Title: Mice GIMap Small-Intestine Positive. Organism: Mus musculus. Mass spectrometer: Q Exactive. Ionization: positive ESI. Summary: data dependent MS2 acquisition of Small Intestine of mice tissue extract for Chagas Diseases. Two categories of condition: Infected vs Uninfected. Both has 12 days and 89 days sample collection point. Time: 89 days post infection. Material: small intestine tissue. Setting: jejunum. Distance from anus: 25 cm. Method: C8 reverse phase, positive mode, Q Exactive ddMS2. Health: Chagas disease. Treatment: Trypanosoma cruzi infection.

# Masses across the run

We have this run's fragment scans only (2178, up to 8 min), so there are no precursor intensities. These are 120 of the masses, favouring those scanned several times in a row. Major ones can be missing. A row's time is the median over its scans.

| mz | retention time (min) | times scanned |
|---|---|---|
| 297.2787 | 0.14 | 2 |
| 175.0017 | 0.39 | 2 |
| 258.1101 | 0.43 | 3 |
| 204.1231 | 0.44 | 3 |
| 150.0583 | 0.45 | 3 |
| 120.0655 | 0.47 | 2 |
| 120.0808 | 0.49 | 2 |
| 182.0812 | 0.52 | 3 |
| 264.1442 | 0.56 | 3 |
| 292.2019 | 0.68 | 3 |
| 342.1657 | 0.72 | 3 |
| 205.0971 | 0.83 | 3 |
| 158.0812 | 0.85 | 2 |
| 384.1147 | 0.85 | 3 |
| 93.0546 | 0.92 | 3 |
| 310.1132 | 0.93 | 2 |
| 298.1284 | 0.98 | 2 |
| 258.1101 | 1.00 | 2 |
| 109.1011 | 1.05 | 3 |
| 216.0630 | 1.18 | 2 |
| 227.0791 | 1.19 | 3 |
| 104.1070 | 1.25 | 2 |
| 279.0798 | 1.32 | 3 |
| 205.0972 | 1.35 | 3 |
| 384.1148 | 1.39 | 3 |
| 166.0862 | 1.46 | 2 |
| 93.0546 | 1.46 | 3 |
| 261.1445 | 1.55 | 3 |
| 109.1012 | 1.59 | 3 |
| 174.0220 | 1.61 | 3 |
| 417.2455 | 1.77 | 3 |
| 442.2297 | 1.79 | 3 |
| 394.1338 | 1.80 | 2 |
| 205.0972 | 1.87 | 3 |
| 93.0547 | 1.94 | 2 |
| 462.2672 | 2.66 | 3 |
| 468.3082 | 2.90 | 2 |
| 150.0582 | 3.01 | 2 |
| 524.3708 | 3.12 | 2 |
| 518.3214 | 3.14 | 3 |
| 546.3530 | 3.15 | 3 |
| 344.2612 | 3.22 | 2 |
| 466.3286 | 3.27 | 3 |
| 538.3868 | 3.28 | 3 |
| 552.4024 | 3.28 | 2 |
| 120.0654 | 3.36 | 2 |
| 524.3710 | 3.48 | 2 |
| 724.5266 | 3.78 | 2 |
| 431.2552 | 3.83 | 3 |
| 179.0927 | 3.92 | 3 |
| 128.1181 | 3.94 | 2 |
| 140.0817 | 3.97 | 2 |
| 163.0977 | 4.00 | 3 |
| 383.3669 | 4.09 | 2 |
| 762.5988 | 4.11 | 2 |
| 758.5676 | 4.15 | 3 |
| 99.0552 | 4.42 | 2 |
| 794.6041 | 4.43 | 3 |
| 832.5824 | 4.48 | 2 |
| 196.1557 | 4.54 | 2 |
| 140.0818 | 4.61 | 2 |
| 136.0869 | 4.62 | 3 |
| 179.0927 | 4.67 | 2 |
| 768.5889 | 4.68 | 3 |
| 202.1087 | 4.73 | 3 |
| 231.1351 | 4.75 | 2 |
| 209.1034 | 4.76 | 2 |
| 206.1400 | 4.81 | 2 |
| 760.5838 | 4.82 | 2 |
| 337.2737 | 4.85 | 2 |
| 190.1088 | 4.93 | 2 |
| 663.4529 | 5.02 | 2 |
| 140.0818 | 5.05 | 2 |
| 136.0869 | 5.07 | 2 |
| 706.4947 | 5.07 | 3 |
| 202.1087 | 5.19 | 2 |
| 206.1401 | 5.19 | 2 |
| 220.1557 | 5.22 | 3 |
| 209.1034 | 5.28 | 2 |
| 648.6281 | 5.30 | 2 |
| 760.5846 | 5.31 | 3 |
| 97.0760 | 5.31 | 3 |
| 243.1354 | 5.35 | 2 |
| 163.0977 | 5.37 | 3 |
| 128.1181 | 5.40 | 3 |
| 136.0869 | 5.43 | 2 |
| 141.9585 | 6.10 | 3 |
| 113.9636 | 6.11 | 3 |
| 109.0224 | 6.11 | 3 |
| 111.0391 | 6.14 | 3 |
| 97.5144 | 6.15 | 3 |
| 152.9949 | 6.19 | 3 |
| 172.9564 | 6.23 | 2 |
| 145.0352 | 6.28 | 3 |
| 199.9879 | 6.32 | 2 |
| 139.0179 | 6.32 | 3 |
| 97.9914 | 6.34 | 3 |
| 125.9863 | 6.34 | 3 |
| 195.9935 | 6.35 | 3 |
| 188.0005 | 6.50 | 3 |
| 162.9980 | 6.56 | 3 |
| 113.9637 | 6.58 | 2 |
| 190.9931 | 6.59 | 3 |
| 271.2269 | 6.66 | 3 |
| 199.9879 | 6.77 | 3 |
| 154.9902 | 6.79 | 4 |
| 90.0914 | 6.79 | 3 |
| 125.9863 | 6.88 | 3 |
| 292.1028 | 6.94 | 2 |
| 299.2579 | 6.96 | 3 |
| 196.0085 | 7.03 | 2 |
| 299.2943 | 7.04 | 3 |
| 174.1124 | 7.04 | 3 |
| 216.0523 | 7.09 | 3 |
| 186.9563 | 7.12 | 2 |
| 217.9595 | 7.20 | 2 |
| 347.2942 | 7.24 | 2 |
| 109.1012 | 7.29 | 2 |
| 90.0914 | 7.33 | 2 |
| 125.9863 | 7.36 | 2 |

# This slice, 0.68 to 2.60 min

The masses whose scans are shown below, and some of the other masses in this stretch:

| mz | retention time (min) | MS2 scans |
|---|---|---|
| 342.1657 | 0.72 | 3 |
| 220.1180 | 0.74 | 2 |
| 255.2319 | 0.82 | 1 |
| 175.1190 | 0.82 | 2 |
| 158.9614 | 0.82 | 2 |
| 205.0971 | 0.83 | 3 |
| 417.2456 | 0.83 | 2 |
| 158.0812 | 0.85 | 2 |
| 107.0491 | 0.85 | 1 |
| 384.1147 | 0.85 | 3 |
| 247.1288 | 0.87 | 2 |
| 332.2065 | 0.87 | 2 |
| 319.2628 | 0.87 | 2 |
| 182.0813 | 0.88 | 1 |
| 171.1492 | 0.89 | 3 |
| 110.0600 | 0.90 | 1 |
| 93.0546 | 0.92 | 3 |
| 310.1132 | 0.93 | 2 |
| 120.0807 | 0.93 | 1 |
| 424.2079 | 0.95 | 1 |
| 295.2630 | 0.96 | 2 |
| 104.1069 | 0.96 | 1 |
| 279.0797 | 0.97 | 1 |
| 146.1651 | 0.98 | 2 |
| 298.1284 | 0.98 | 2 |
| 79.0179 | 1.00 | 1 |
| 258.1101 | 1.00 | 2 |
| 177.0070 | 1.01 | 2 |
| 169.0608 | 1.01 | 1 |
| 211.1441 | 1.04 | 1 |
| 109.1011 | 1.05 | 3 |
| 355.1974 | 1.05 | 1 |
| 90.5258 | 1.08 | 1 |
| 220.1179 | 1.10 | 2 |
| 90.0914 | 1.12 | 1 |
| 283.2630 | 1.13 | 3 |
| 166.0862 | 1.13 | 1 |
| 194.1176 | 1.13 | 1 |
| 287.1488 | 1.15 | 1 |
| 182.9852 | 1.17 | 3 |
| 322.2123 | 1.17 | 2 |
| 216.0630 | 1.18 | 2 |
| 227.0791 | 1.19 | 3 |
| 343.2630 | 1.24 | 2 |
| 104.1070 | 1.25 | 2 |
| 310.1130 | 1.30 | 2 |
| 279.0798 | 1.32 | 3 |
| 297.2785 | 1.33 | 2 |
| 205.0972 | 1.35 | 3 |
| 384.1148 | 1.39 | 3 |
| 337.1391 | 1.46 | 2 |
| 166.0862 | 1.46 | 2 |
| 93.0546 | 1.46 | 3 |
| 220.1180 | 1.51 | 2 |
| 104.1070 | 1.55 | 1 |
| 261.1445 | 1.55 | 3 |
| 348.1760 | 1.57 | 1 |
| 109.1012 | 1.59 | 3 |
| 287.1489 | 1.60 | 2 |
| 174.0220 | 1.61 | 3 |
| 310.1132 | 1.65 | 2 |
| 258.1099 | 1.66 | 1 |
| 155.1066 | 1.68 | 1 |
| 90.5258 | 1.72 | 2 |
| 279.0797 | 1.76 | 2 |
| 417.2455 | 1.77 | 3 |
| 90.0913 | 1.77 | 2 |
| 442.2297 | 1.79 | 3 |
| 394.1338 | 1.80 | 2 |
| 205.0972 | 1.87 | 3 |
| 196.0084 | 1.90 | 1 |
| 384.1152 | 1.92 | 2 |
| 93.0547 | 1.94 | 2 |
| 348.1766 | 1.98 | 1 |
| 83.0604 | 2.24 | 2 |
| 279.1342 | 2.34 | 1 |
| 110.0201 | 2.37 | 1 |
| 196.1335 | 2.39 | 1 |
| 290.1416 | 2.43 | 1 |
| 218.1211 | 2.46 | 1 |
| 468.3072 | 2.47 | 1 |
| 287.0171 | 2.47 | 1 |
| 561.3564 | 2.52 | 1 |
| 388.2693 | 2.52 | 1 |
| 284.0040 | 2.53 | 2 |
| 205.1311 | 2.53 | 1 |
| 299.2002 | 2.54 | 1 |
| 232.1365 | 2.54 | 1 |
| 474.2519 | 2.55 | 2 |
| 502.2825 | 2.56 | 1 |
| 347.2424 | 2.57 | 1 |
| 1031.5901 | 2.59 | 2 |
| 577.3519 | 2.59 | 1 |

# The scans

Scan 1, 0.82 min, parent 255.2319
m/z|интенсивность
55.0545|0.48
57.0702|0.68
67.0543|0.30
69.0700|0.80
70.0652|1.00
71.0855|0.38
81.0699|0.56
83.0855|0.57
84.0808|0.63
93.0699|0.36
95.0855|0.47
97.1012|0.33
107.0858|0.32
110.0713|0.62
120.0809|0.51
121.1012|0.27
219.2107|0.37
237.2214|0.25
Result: Losses from the precursor: H2O to 237.2214, 2 H2O to 219.2107. Fragments with one fitting formula: 97.1012 C7H13+, 95.0855 C7H11+, 83.0855 C6H11+, 81.0699 C6H9+, 71.0855 C5H11+, 69.0700 C5H9+, 67.0543 C5H7+, 57.0702 C4H9+, 55.0545 C4H7+.

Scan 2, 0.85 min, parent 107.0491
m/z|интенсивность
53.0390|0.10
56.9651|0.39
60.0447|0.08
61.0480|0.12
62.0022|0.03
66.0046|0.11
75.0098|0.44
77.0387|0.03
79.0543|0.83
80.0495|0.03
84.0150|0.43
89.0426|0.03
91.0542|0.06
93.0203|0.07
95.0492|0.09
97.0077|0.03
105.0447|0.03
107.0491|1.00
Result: Ion formula C7H7O+; adduct and structure open. May be an in-source fragment.

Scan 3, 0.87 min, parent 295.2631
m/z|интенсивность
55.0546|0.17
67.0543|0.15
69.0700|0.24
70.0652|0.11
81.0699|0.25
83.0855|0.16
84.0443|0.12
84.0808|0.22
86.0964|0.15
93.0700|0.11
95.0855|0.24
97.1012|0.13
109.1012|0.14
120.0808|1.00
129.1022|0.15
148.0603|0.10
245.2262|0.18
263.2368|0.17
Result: Losses from the precursor: CH4O to 263.2368. Fragments with one fitting formula: 109.1012 C8H13+, 97.1012 C7H13+, 95.0855 C7H11+, 93.0700 C7H9+, 86.0964 C5H12N+, 84.0808 C5H10N+, 84.0443 C4H6NO+, 83.0855 C6H11+, 81.0699 C6H9+, 70.0652 C4H8N+, 69.0700 C5H9+, 67.0543 C5H7+, 55.0546 C4H7+. Possible markers: 86.0964 (leucine or isoleucine immonium), 84.0808 (lysine or pipecolate immonium).

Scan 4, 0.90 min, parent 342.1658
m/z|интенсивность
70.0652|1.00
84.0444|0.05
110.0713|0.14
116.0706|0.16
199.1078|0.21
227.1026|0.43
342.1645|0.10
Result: [M+H]+ of C15H23N3O6; probably Pro-Glu-Pro, O=C(O)CCC(NC(=O)C1CCCN1)C(=O)N1CCCC1C(=O)O or a near isomer. Estimated probability 0.73. Likely class: Polypeptides.
Assigned peaks:
- 342.1645 C15H24N3O6+ precursor
- 227.1026 C10H15N2O4+ loss of C5H9NO2
- 199.1078 C9H15N2O3+ loss of C6H9NO3
- 116.0706 C5H10NO2+
- 110.0713 C5H8N3+
- 84.0444 C4H6NO+
- 70.0652 C4H8N+

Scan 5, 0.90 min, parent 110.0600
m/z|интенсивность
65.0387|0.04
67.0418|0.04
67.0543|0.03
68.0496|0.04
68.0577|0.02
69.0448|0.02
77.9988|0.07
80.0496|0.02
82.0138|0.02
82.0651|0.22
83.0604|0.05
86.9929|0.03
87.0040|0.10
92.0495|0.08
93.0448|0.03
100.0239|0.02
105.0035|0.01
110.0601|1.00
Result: Tentative composition C6H8NO+. May be an in-source fragment. Estimated probability 0.89.
Assigned peaks:
- 110.0601 C6H8NO+ precursor
- 92.0495 C6H6N+ loss of H2O
- 82.0651 C5H8N+ loss of CO
- 80.0496 C5H6N+ loss of CH2O
- 68.0496 C4H6N+ loss of C2H2O
- 67.0543 C5H7+ loss of HNCO
- 65.0387 C5H5+ loss of CH3NO

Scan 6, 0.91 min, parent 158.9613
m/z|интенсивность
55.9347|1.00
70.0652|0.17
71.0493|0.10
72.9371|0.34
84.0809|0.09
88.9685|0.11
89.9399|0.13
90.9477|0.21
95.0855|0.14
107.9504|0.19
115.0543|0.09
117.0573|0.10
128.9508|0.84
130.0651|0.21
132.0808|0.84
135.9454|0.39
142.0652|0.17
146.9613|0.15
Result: Likely salt cluster ion. Estimated probability 0.97.

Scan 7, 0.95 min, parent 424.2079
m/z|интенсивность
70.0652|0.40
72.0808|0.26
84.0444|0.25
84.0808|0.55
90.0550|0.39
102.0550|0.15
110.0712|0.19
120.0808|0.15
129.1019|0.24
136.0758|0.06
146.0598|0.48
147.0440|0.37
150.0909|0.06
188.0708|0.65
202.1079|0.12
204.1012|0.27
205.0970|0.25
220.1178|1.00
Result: Tentative formulas, best first: C20H30N3O7+, score 0.59. If right, neutral C20H29N3O7, [M+H]+. Assuming C20H30N3O7+: assigned product ions: 220.1178 C9H18NO5+, 205.0970 C11H13N2O2+, 204.1012 C12H14NO2+, 202.1079 C9H16NO4+, 188.0708 C11H10NO2+, 150.0909 C9H12NO+, 147.0440 C9H7O2+, 146.0598 C9H8NO+, 136.0758 C8H10NO+, 129.1019 C6H13N2O+, 120.0808 C8H10N+, 110.0712 C5H8N3+, 102.0550 C4H8NO2+, 90.0550 C3H8NO2+, 84.0808 C5H10N+, 84.0444 C4H6NO+, 72.0808 C4H10N+, 70.0652 C4H8N+.

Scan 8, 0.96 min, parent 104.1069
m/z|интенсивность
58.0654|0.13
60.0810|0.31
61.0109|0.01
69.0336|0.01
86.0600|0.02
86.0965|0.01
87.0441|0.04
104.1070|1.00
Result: Tentatively Choline, C[N+](C)(C)CCO or a related isomer (C5H14NO, [M]+). Estimated probability 0.66.
Structure candidates for C5H14NO [M]+, most likely first:
- Choline, C[N+](C)(C)CCO 46%
- something else 54%
Assigned peaks:
- 104.1070 C5H14NO+ precursor
- 60.0810 C3H10N+ loss of C2H4O
- 58.0654 C3H8N+ loss of C2H6O

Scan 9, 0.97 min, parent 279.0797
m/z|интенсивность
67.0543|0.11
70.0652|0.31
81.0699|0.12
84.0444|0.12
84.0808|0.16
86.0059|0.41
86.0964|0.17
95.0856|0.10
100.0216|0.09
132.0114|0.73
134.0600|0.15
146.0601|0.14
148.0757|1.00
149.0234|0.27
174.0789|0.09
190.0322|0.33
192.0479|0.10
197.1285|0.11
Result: [M+H]+ of C13H14N2O3S, probably O=C(O)C1CSC(Cc2c[nH]c3ccc(O)cc23)N1. Estimated probability 0.71. Likely class: Carboxylic acids and derivatives.
Structure candidates for C13H14N2O3S [M+H]+, most likely first:
- O=C(O)C1CSC(Cc2c[nH]c3ccc(O)cc23)N1 71%
- something else 29%
Assigned peaks:
- 192.0479 C10H10NOS+ loss of C3H5NO2
- 190.0322 C10H8NOS+ loss of C3H7NO2
- 149.0234 C8H5O3+ loss of C5H10N2S
- 148.0757 C9H10NO+ from *Cc1c[nH]c2ccc(O)cc12
- 146.0601 C9H8NO+ from *Cc1c[nH]c2ccc(O)cc12
- 134.0600 C8H8NO+ from *c1c[nH]c2ccc(O)cc12
- 132.0114 C4H6NO2S+ from *C1NC(C(=O)O)CS1
- 100.0216 C4H6NS+ loss of C9H9NO3
- 95.0856 C7H11+ loss of C6H4N2O3S
- 86.0059 C3H4NS+ loss of C10H11NO3
- 84.0808 C5H10N+ loss of C8H5NO3S
- 84.0444 C4H6NO+ loss of C9H9NO2S
- 81.0699 C6H9+ loss of C7H6N2O3S
- 70.0652 C4H8N+
- 67.0543 C5H7+

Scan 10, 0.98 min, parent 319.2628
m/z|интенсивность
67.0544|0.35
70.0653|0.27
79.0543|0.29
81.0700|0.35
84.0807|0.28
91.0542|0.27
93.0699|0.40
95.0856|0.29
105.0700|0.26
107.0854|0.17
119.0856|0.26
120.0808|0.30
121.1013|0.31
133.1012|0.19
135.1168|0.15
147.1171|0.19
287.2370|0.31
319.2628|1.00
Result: Losses from the precursor: CH4O to 287.2370. Fragments with one fitting formula: 147.1171 C11H15+, 135.1168 C10H15+, 133.1012 C10H13+, 121.1013 C9H13+, 119.0856 C9H11+, 107.0854 C8H11+, 105.0700 C8H9+, 95.0856 C7H11+, 93.0699 C7H9+, 91.0542 C7H7+, 84.0807 C5H10N+, 81.0700 C6H9+, 79.0543 C6H7+, 70.0653 C4H8N+, 67.0544 C5H7+. Possible markers: 91.0542 (benzyl or tropylium), 84.0807 (lysine or pipecolate immonium), 70.0653 (proline immonium).

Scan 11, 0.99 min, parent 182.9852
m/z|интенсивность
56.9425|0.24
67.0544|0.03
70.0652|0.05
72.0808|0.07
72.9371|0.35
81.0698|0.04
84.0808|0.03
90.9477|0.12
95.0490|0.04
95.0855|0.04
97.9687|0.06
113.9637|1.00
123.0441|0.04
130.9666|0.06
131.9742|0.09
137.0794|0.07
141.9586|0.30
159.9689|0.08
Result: Likely inorganic or metal-containing ion. Estimated probability 0.80.

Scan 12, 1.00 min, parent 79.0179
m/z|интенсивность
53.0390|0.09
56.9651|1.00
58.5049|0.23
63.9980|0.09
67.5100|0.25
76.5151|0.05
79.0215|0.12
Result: Ion formula C5H3O+; adduct and structure open. Another ion of the same compound would help confirm this. Much of the strong signal is not assigned to this ion.

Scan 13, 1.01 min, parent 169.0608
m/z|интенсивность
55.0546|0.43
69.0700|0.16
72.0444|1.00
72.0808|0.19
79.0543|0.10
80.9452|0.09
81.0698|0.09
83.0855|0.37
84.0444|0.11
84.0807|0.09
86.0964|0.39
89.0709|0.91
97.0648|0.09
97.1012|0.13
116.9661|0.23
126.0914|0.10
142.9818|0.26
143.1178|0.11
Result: Tentative composition C7H9N2O3+. May be an in-source fragment.

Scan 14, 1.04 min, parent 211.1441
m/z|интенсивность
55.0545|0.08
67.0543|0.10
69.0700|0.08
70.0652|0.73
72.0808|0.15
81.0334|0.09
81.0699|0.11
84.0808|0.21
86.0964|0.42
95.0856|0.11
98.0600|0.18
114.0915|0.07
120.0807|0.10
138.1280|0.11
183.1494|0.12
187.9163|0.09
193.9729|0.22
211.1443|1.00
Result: [M+H]+ of C11H18N2O2; probably Cyclo(proline-leucine), CC(C)CC1NC(=O)C2CCCN2C1=O or a near isomer. Estimated probability 0.86. Likely class: Carboxylic acids and derivatives.
Structure candidates for C11H18N2O2 [M+H]+, most likely first:
- Cyclo(proline-leucine), CC(C)CC1NC(=O)C2CCCN2C1=O 36%
- something else 64%
Assigned peaks:
- 211.1443 C11H19N2O2+ precursor
- 183.1494 C10H19N2O+ loss of CO
- 138.1280 C9H16N+ loss of C2H3NO2
- 120.0807 C8H10N+ loss of C3H9NO2
- 114.0915 C6H12NO+ loss of C5H7NO
- 98.0600 C5H8NO+ loss of C6H11NO
- 95.0856 C7H11+ loss of C4H8N2O2
- 86.0964 C5H12N+ loss of C6H7NO2
- 84.0808 C5H10N+ loss of C6H9NO2
- 81.0699 C6H9+ loss of C5H10N2O2
- 81.0334 C5H5O+ loss of C6H14N2O
- 72.0808 C4H10N+ loss of C7H9NO2
- 70.0652 C4H8N+ loss of C7H11NO2
- 69.0700 C5H9+ loss of C6H10N2O2
- 67.0543 C5H7+ loss of C6H12N2O2
- 55.0545 C4H7+ loss of C7H12N2O2

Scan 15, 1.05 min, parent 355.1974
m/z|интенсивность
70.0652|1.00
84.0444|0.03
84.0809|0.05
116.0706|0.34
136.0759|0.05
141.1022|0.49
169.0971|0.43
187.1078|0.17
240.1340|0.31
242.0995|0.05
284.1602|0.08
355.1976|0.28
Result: [M+H]+ of C16H26N4O5; probably CC(N)C(=O)N1CCCC1C(=O)NC(C)C(=O)N1CCCC1C(=O)O or a near isomer. Estimated probability 0.78.
Assigned peaks:
- 355.1976 C16H27N4O5+ precursor
- 284.1602 C13H22N3O4+ loss of C3H5NO
- 240.1340 C11H18N3O3+ loss of C5H9NO2
- 187.1078 C8H15N2O3+ loss of C8H12N2O2
- 169.0971 C8H13N2O2+ loss of C8H14N2O3
- 141.1022 C7H13N2O+
- 136.0759 C8H10NO+
- 116.0706 C5H10NO2+
- 84.0809 C5H10N+
- 70.0652 C4H8N+

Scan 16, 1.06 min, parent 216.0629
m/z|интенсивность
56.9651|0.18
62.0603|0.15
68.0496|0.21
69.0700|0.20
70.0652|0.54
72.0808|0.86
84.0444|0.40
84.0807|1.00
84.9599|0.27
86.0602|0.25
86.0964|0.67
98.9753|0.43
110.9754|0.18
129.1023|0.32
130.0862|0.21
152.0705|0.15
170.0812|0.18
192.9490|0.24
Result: Ion formula C10H11NNaO3+; adduct and structure open. Another ion of the same compound would help confirm this.

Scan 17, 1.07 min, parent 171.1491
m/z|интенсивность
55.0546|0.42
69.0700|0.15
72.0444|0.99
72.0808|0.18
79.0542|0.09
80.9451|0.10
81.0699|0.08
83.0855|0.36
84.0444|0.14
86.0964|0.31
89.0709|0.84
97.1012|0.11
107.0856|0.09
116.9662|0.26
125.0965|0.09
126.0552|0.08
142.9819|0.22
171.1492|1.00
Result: Likely formula C9H18N2O ([M+H]+, ion C9H19N2O+). Estimated probability 0.88.
Structure candidates for C9H18N2O [M+H]+, most likely first:
- 3-Cyclohexyl-1,1-dimethylurea, CN(C)C(=O)NC1CCCCC1 20%
- something else 80%
Assigned peaks:
- 171.1492 C9H19N2O+ precursor
- 125.0965 C8H13O+ loss of CH6N2
- 107.0856 C8H11+
- 97.1012 C7H13+ loss of C2H6N2O
- 89.0709 C3H9N2O+ loss of C6H10
- 86.0964 C5H12N+ loss of C4H7NO
- 84.0444 C4H6NO+ loss of C5H13N
- 83.0855 C6H11+ loss of C3H8N2O
- 81.0699 C6H9+ loss of C3H10N2O
- 79.0542 C6H7+
- 72.0808 C4H10N+ loss of C5H9NO
- 72.0444 C3H6NO+ loss of C6H13N
- 69.0700 C5H9+ loss of C4H10N2O
- 55.0546 C4H7+ loss of C5H12N2O

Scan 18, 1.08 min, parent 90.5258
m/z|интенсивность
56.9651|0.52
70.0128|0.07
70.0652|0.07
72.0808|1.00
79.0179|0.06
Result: No confident match or formula.

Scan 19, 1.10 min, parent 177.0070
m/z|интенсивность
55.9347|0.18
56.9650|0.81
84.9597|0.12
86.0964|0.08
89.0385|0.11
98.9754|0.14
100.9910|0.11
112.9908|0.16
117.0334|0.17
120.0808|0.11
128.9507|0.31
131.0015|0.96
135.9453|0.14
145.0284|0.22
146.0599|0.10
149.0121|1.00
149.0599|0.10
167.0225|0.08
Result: Likely inorganic or metal-containing ion. Estimated probability 0.80.

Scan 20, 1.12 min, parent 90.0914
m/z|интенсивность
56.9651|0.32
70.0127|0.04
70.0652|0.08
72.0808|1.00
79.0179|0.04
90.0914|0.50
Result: Tentatively Dimethylethanolamine, CN(C)CCO or a related isomer (C4H11NO, [M+H]+). Estimated probability 0.51.
Structure candidates for C4H11NO [M+H]+, most likely first:
- Dimethylethanolamine, CN(C)CCO 49%
- something else 51%
Assigned peaks:
- 90.0914 C4H12NO+ precursor
- 72.0808 C4H10N+ loss of H2O

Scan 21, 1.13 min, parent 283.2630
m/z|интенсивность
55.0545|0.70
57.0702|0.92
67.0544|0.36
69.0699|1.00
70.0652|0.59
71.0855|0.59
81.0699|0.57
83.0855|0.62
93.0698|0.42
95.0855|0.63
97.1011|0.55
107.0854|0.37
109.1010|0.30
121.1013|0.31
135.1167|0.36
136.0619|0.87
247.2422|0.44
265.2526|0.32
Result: Losses from the precursor: H2O to 265.2526, 2 H2O to 247.2422. Fragments with one fitting formula: 109.1010 C8H13+, 97.1011 C7H13+, 95.0855 C7H11+, 83.0855 C6H11+, 81.0699 C6H9+, 71.0855 C5H11+, 70.0652 C4H8N+, 69.0699 C5H9+, 67.0544 C5H7+, 57.0702 C4H9+, 55.0545 C4H7+. Possible markers: 70.0652 (proline immonium).

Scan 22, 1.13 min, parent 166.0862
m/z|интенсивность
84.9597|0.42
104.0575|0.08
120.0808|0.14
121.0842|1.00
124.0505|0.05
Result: Tentative composition C9H12NO2+. Much of the strong signal is not assigned to this ion.

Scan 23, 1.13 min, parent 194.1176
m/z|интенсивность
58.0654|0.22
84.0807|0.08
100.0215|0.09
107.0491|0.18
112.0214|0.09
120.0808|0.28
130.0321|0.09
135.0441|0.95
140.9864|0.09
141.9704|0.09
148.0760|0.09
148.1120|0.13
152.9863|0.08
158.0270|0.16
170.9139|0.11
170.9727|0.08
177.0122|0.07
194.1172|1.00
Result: Likely formula C11H15NO2 ([M+H]+, ion C11H16NO2+). Estimated probability 0.81.
Structure candidates for C11H15NO2 [M+H]+, most likely first:
- 2-phenyl-2-(propylamino)acetic acid, CCCNC(C(=O)O)c1ccccc1 10%
- something else 90%
Assigned peaks:
- 194.1172 C11H16NO2+ precursor
- 148.1120 C10H14N+ loss of CH2O2
- 148.0760 C9H10NO+ loss of C2H6O
- 135.0441 C8H7O2+ loss of C3H9N
- 120.0808 C8H10N+ loss of C3H6O2
- 107.0491 C7H7O+ loss of C4H9NO
- 84.0807 C5H10N+ loss of C6H6O2
- 58.0654 C3H8N+ loss of C8H8O2

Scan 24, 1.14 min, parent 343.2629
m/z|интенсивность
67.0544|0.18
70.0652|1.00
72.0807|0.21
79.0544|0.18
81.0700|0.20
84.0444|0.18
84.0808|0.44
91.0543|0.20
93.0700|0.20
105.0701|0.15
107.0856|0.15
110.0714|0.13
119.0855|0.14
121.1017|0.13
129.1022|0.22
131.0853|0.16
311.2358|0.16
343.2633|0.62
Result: Losses from the precursor: CH4O to 311.2358. Fragments with one fitting formula: 131.0853 C10H11+, 129.1022 C6H13N2O+, 121.1017 C9H13+, 119.0855 C9H11+, 110.0714 C5H8N3+, 107.0856 C8H11+, 105.0701 C8H9+, 93.0700 C7H9+, 91.0543 C7H7+, 84.0808 C5H10N+, 84.0444 C4H6NO+, 81.0700 C6H9+, 79.0544 C6H7+, 72.0807 C4H10N+, 70.0652 C4H8N+, 67.0544 C5H7+. Possible markers: 91.0543 (benzyl or tropylium), 84.0808 (lysine or pipecolate immonium), 84.0444 (glutamate or glutamine fragment).

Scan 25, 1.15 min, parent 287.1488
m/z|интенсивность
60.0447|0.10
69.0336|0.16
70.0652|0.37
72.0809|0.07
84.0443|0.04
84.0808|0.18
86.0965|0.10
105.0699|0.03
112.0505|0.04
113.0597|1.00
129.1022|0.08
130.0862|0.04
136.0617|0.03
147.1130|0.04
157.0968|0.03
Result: Fragments with one fitting formula: 129.1022 C6H13N2O+, 113.0597 C6H9O2+, 86.0965 C5H12N+, 84.0808 C5H10N+, 72.0809 C4H10N+, 70.0652 C4H8N+, 69.0336 C4H5O+, 60.0447 C2H6NO+. Possible markers: 84.0808 (lysine or pipecolate immonium), 70.0652 (proline immonium).

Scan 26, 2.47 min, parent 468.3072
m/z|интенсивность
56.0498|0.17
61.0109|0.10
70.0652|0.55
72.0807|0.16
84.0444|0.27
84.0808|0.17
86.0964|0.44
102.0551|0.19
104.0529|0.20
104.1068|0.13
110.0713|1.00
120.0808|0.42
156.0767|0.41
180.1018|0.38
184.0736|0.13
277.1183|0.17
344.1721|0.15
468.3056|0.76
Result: Tentative composition C24H42N3O6+. A better scan would help confirm this. Estimated probability 0.74.
Assigned peaks:
- 468.3056 C24H42N3O6+ precursor
- 180.1018 C10H14NO2+
- 156.0767 C6H10N3O2+
- 120.0808 C8H10N+
- 110.0713 C5H8N3+
- 104.1068 C5H14NO+
- 102.0551 C4H8NO2+
- 86.0964 C5H12N+
- 84.0808 C5H10N+
- 84.0444 C4H6NO+
- 72.0807 C4H10N+
- 70.0652 C4H8N+
- 56.0498 C3H6N+

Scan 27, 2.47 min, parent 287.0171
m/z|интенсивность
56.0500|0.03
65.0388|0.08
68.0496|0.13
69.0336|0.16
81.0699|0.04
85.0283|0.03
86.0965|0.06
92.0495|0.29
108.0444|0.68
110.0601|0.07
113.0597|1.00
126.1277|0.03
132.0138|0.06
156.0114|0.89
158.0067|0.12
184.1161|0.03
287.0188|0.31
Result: Fragments with one fitting formula: 110.0601 C6H8NO+, 108.0444 C6H6NO+, 86.0965 C5H12N+, 69.0336 C4H5O+, 68.0496 C4H6N+, 65.0388 C5H5+.

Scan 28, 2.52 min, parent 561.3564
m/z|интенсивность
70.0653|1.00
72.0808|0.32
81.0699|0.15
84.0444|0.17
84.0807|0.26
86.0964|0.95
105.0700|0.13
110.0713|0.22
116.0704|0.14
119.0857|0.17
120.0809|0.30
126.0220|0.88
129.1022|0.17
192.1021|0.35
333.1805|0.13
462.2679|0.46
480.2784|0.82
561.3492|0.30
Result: Tentative composition C28H53N2O7S+. Estimated probability 0.55.
Assigned peaks:
- 480.2784 C26H42NO5S+
- 462.2679 C26H40NO4S+
- 192.1021 C11H14NO2+
- 129.1022 C6H13N2O+
- 126.0220 C2H8NO3S+
- 120.0809 C8H10N+
- 119.0857 C9H11+
- 116.0704 C5H10NO2+
- 105.0700 C8H9+
- 86.0964 C5H12N+
- 84.0807 C5H10N+
- 84.0444 C4H6NO+
- 81.0699 C6H9+
- 72.0808 C4H10N+
- 70.0653 C4H8N+

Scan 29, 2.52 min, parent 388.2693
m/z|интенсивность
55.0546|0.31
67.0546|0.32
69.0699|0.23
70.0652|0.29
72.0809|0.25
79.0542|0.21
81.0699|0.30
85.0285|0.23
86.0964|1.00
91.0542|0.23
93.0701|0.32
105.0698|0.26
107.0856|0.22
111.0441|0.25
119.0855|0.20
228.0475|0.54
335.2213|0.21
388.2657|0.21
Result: Tentative composition C20H38NO6+. Another ion of the same compound would help confirm this. Estimated probability 0.78.
Assigned peaks:
- 388.2657 C20H38NO6+ precursor
- 335.2213 C20H31O4+ loss of 2 H2O + NH3
- 119.0855 C9H11+
- 111.0441 C6H7O2+
- 107.0856 C8H11+
- 105.0698 C8H9+
- 93.0701 C7H9+
- 91.0542 C7H7+
- 86.0964 C5H12N+
- 85.0285 C4H5O2+
- 81.0699 C6H9+
- 79.0542 C6H7+
- 72.0809 C4H10N+
- 70.0652 C4H8N+
- 69.0699 C5H9+
- 67.0546 C5H7+
- 55.0546 C4H7+

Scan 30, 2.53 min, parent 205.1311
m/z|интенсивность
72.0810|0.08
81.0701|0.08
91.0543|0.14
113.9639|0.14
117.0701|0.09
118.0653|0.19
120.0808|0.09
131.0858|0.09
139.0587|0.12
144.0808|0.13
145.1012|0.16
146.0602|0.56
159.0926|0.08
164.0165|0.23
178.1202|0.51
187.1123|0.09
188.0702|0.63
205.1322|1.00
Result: Tentative composition C10H18N2NaO+.

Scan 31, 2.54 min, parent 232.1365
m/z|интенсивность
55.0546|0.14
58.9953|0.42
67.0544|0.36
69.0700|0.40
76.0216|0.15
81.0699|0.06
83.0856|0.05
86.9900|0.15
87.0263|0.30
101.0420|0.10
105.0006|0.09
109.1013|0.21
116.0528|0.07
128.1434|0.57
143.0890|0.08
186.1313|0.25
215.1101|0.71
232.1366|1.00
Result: [M+H]+ of C11H21NO2S, probably 2-heptyl-1,3-thiazolidine-4-carboxylic acid, CCCCCCCC1NC(C(=O)O)CS1. Estimated probability 0.71.
Structure candidates for C11H21NO2S [M+H]+, most likely first:
- 2-heptyl-1,3-thiazolidine-4-carboxylic acid, CCCCCCCC1NC(C(=O)O)CS1 71%
- 2-heptan-3-yl-1,3-thiazolidine-4-carboxylic acid, CCCCC(CC)C1NC(C(=O)O)CS1 3%
- something else 26%
Assigned peaks:
- 232.1366 C11H22NO2S+ precursor
- 215.1101 C11H19O2S+ loss of NH3
- 186.1313 C10H20NS+ loss of CH2O2
- 143.0890 C8H15S+ loss of C3H7NO2
- 128.1434 C8H18N+ loss of C3H4O2S
- 116.0528 C5H10NS+ loss of C6H12O2
- 109.1013 C8H13+ loss of C3H9NO2S
- 105.0006 C3H5O2S+ loss of C8H17N
- 101.0420 C5H9S+ loss of C6H13NO2
- 87.0263 C4H7S+ loss of C7H15NO2
- 86.9900 C3H3OS+ loss of C8H19NO
- 83.0856 C6H11+ loss of C5H11NO2S
- 81.0699 C6H9+ loss of C5H13NO2S
- 76.0216 C2H6NS+ loss of C9H16O2
- 69.0700 C5H9+ loss of C6H13NO2S
- 67.0544 C5H7+ loss of C6H15NO2S
- 58.9953 C2H3S+ loss of C9H19NO2
- 55.0546 C4H7+ loss of C7H15NO2S

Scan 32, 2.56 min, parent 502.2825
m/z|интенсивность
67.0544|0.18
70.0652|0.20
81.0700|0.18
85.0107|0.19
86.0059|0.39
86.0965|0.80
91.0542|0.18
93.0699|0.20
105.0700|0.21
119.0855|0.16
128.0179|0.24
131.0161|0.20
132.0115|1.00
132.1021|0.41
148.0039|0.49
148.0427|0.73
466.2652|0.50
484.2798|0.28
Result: Fragments with one fitting formula: 132.1021 C6H14NO2+, 119.0855 C9H11+, 105.0700 C8H9+, 93.0699 C7H9+, 91.0542 C7H7+, 86.0965 C5H12N+, 81.0700 C6H9+, 70.0652 C4H8N+, 67.0544 C5H7+. Possible markers: 91.0542 (benzyl or tropylium), 86.0965 (leucine or isoleucine immonium), 70.0652 (proline immonium). Tentative formulas, best first: C25H44NO7S+, score 0.27.

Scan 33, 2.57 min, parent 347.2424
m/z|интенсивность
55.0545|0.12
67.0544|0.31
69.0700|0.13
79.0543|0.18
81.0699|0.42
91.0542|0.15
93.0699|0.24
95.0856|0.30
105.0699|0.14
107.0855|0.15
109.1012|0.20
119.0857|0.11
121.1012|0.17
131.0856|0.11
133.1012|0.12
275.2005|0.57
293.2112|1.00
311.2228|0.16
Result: Likely formula C18H34O6 ([M+H]+, ion C18H35O6+). Estimated probability 0.98.
Assigned peaks:
- 311.2228 C18H31O4+ loss of 2 H2O
- 293.2112 C18H29O3+ loss of 3 H2O
- 275.2005 C18H27O2+
- 133.1012 C10H13+
- 131.0856 C10H11+
- 121.1012 C9H13+
- 119.0857 C9H11+
- 109.1012 C8H13+
- 107.0855 C8H11+
- 105.0699 C8H9+
- 95.0856 C7H11+
- 93.0699 C7H9+
- 91.0542 C7H7+
- 81.0699 C6H9+
- 79.0543 C6H7+
- 69.0700 C5H9+
- 67.0544 C5H7+
- 55.0545 C4H7+

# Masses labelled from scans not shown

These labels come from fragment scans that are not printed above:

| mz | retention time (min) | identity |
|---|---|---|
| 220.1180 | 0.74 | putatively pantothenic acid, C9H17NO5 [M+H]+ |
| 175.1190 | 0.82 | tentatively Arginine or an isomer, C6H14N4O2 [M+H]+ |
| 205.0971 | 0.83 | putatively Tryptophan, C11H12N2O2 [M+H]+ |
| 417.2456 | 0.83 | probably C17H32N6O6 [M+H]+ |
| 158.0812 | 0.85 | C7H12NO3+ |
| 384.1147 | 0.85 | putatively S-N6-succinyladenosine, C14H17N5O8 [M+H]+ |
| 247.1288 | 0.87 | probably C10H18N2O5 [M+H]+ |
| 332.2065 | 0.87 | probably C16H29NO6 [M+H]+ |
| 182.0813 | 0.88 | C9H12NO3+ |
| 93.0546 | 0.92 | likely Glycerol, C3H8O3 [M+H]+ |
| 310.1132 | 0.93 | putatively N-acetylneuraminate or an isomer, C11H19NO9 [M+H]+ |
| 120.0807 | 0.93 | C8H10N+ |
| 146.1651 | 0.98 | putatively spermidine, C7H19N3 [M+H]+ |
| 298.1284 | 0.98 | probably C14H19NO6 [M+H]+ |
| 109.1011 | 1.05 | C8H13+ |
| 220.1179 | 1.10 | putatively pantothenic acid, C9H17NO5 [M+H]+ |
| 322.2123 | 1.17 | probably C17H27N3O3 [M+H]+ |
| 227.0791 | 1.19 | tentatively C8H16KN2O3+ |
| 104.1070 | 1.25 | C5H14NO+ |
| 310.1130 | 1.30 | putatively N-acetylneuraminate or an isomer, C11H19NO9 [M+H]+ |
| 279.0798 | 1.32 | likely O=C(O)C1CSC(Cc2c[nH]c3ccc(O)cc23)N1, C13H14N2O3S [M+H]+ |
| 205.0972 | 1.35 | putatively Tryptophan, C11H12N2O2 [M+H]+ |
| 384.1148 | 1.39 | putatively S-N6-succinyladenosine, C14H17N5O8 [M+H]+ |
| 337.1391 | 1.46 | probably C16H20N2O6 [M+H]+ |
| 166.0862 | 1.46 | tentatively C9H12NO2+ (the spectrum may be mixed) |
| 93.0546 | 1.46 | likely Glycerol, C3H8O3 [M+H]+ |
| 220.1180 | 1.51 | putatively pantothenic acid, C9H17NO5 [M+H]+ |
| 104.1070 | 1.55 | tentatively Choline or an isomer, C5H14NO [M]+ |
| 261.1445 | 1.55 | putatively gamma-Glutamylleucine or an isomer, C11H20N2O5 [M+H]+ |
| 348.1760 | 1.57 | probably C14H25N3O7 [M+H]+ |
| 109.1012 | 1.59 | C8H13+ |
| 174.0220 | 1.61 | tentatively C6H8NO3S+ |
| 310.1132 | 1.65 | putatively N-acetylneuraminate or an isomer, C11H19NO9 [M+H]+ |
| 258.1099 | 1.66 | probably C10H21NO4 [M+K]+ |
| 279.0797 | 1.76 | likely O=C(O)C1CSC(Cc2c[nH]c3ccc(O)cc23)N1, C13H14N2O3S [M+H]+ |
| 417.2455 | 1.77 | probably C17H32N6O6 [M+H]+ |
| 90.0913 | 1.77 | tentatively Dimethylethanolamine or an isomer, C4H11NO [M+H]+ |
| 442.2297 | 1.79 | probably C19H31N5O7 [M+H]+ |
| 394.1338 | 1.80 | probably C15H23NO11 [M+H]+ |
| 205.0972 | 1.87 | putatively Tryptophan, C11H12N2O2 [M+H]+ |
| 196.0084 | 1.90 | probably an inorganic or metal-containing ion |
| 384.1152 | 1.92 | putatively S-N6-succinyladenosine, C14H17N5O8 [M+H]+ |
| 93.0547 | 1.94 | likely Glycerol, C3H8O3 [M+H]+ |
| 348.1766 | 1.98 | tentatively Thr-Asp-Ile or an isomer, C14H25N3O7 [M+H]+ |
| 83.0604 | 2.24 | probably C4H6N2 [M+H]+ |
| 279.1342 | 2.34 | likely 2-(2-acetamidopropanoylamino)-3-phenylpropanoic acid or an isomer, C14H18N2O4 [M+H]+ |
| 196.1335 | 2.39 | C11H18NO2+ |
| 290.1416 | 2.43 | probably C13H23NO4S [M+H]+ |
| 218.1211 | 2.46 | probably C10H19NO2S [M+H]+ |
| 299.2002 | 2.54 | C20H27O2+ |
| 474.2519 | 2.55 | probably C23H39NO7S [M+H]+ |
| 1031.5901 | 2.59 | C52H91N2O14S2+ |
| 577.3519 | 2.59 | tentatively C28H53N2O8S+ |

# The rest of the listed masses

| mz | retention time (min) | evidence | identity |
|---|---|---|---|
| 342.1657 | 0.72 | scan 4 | likely Pro-Glu-Pro or an isomer, C15H23N3O6 [M+H]+ |
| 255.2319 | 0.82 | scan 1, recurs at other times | unlabelled (perhaps background, or a peak's tail) |
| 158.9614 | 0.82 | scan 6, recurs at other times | probably a salt cluster ion (perhaps background, or a peak's tail) |
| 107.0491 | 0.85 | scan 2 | probably C7H7O+ |
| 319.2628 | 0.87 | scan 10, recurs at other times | unlabelled (perhaps background, or a peak's tail) |
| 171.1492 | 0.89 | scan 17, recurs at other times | probably C9H18N2O [M+H]+ (perhaps background, or a peak's tail) |
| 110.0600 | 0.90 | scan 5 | tentatively C6H8NO+ |
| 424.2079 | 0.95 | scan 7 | unlabelled |
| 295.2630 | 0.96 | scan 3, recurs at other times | unlabelled (perhaps background, or a peak's tail) |
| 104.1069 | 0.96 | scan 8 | tentatively Choline or an isomer, C5H14NO [M]+ |
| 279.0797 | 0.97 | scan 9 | likely O=C(O)C1CSC(Cc2c[nH]c3ccc(O)cc23)N1, C13H14N2O3S [M+H]+ |
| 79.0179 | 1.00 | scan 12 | probably C5H3O+ (the spectrum may be mixed) |
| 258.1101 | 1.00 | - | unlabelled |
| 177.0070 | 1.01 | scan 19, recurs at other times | probably an inorganic or metal-containing ion (perhaps background, or a peak's tail) |
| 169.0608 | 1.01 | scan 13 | tentatively C7H9N2O3+ |
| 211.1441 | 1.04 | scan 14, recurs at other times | likely Cyclo(proline-leucine) or an isomer, C11H18N2O2 [M+H]+ (perhaps background, or a peak's tail) |
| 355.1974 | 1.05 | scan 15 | likely CC(N)C(=O)N1CCCC1C(=O)NC(C)C(=O)N1CCCC1C(=O)O or an isomer, C16H26N4O5 [M+H]+ |
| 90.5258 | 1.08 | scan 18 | unlabelled |
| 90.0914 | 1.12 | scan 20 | tentatively Dimethylethanolamine or an isomer, C4H11NO [M+H]+ |
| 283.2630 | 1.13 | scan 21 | unlabelled |
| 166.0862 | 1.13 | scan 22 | tentatively C9H12NO2+ (the spectrum may be mixed) |
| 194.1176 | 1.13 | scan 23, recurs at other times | probably C11H15NO2 [M+H]+ (perhaps background, or a peak's tail) |
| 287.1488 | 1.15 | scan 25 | unlabelled |
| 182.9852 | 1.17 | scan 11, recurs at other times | probably an inorganic or metal-containing ion (perhaps background, or a peak's tail) |
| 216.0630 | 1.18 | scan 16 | probably C10H11NNaO3+ |
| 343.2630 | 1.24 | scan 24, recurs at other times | unlabelled (perhaps background, or a peak's tail) |
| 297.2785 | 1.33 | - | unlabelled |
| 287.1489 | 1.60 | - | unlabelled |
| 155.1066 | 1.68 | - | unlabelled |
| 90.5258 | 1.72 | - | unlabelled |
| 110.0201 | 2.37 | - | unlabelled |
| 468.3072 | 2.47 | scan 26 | tentatively C24H42N3O6+ |
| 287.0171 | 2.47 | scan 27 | unlabelled |
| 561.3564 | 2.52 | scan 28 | tentatively C28H53N2O7S+ |
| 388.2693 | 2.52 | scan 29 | tentatively C20H38NO6+ |
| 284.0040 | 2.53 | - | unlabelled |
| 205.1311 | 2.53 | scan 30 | tentatively C10H18N2NaO+ |
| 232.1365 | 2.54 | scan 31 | likely 2-heptyl-1,3-thiazolidine-4-carboxylic acid, C11H21NO2S [M+H]+ |
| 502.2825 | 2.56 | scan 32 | unlabelled |
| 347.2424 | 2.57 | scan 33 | probably C18H34O6 [M+H]+ |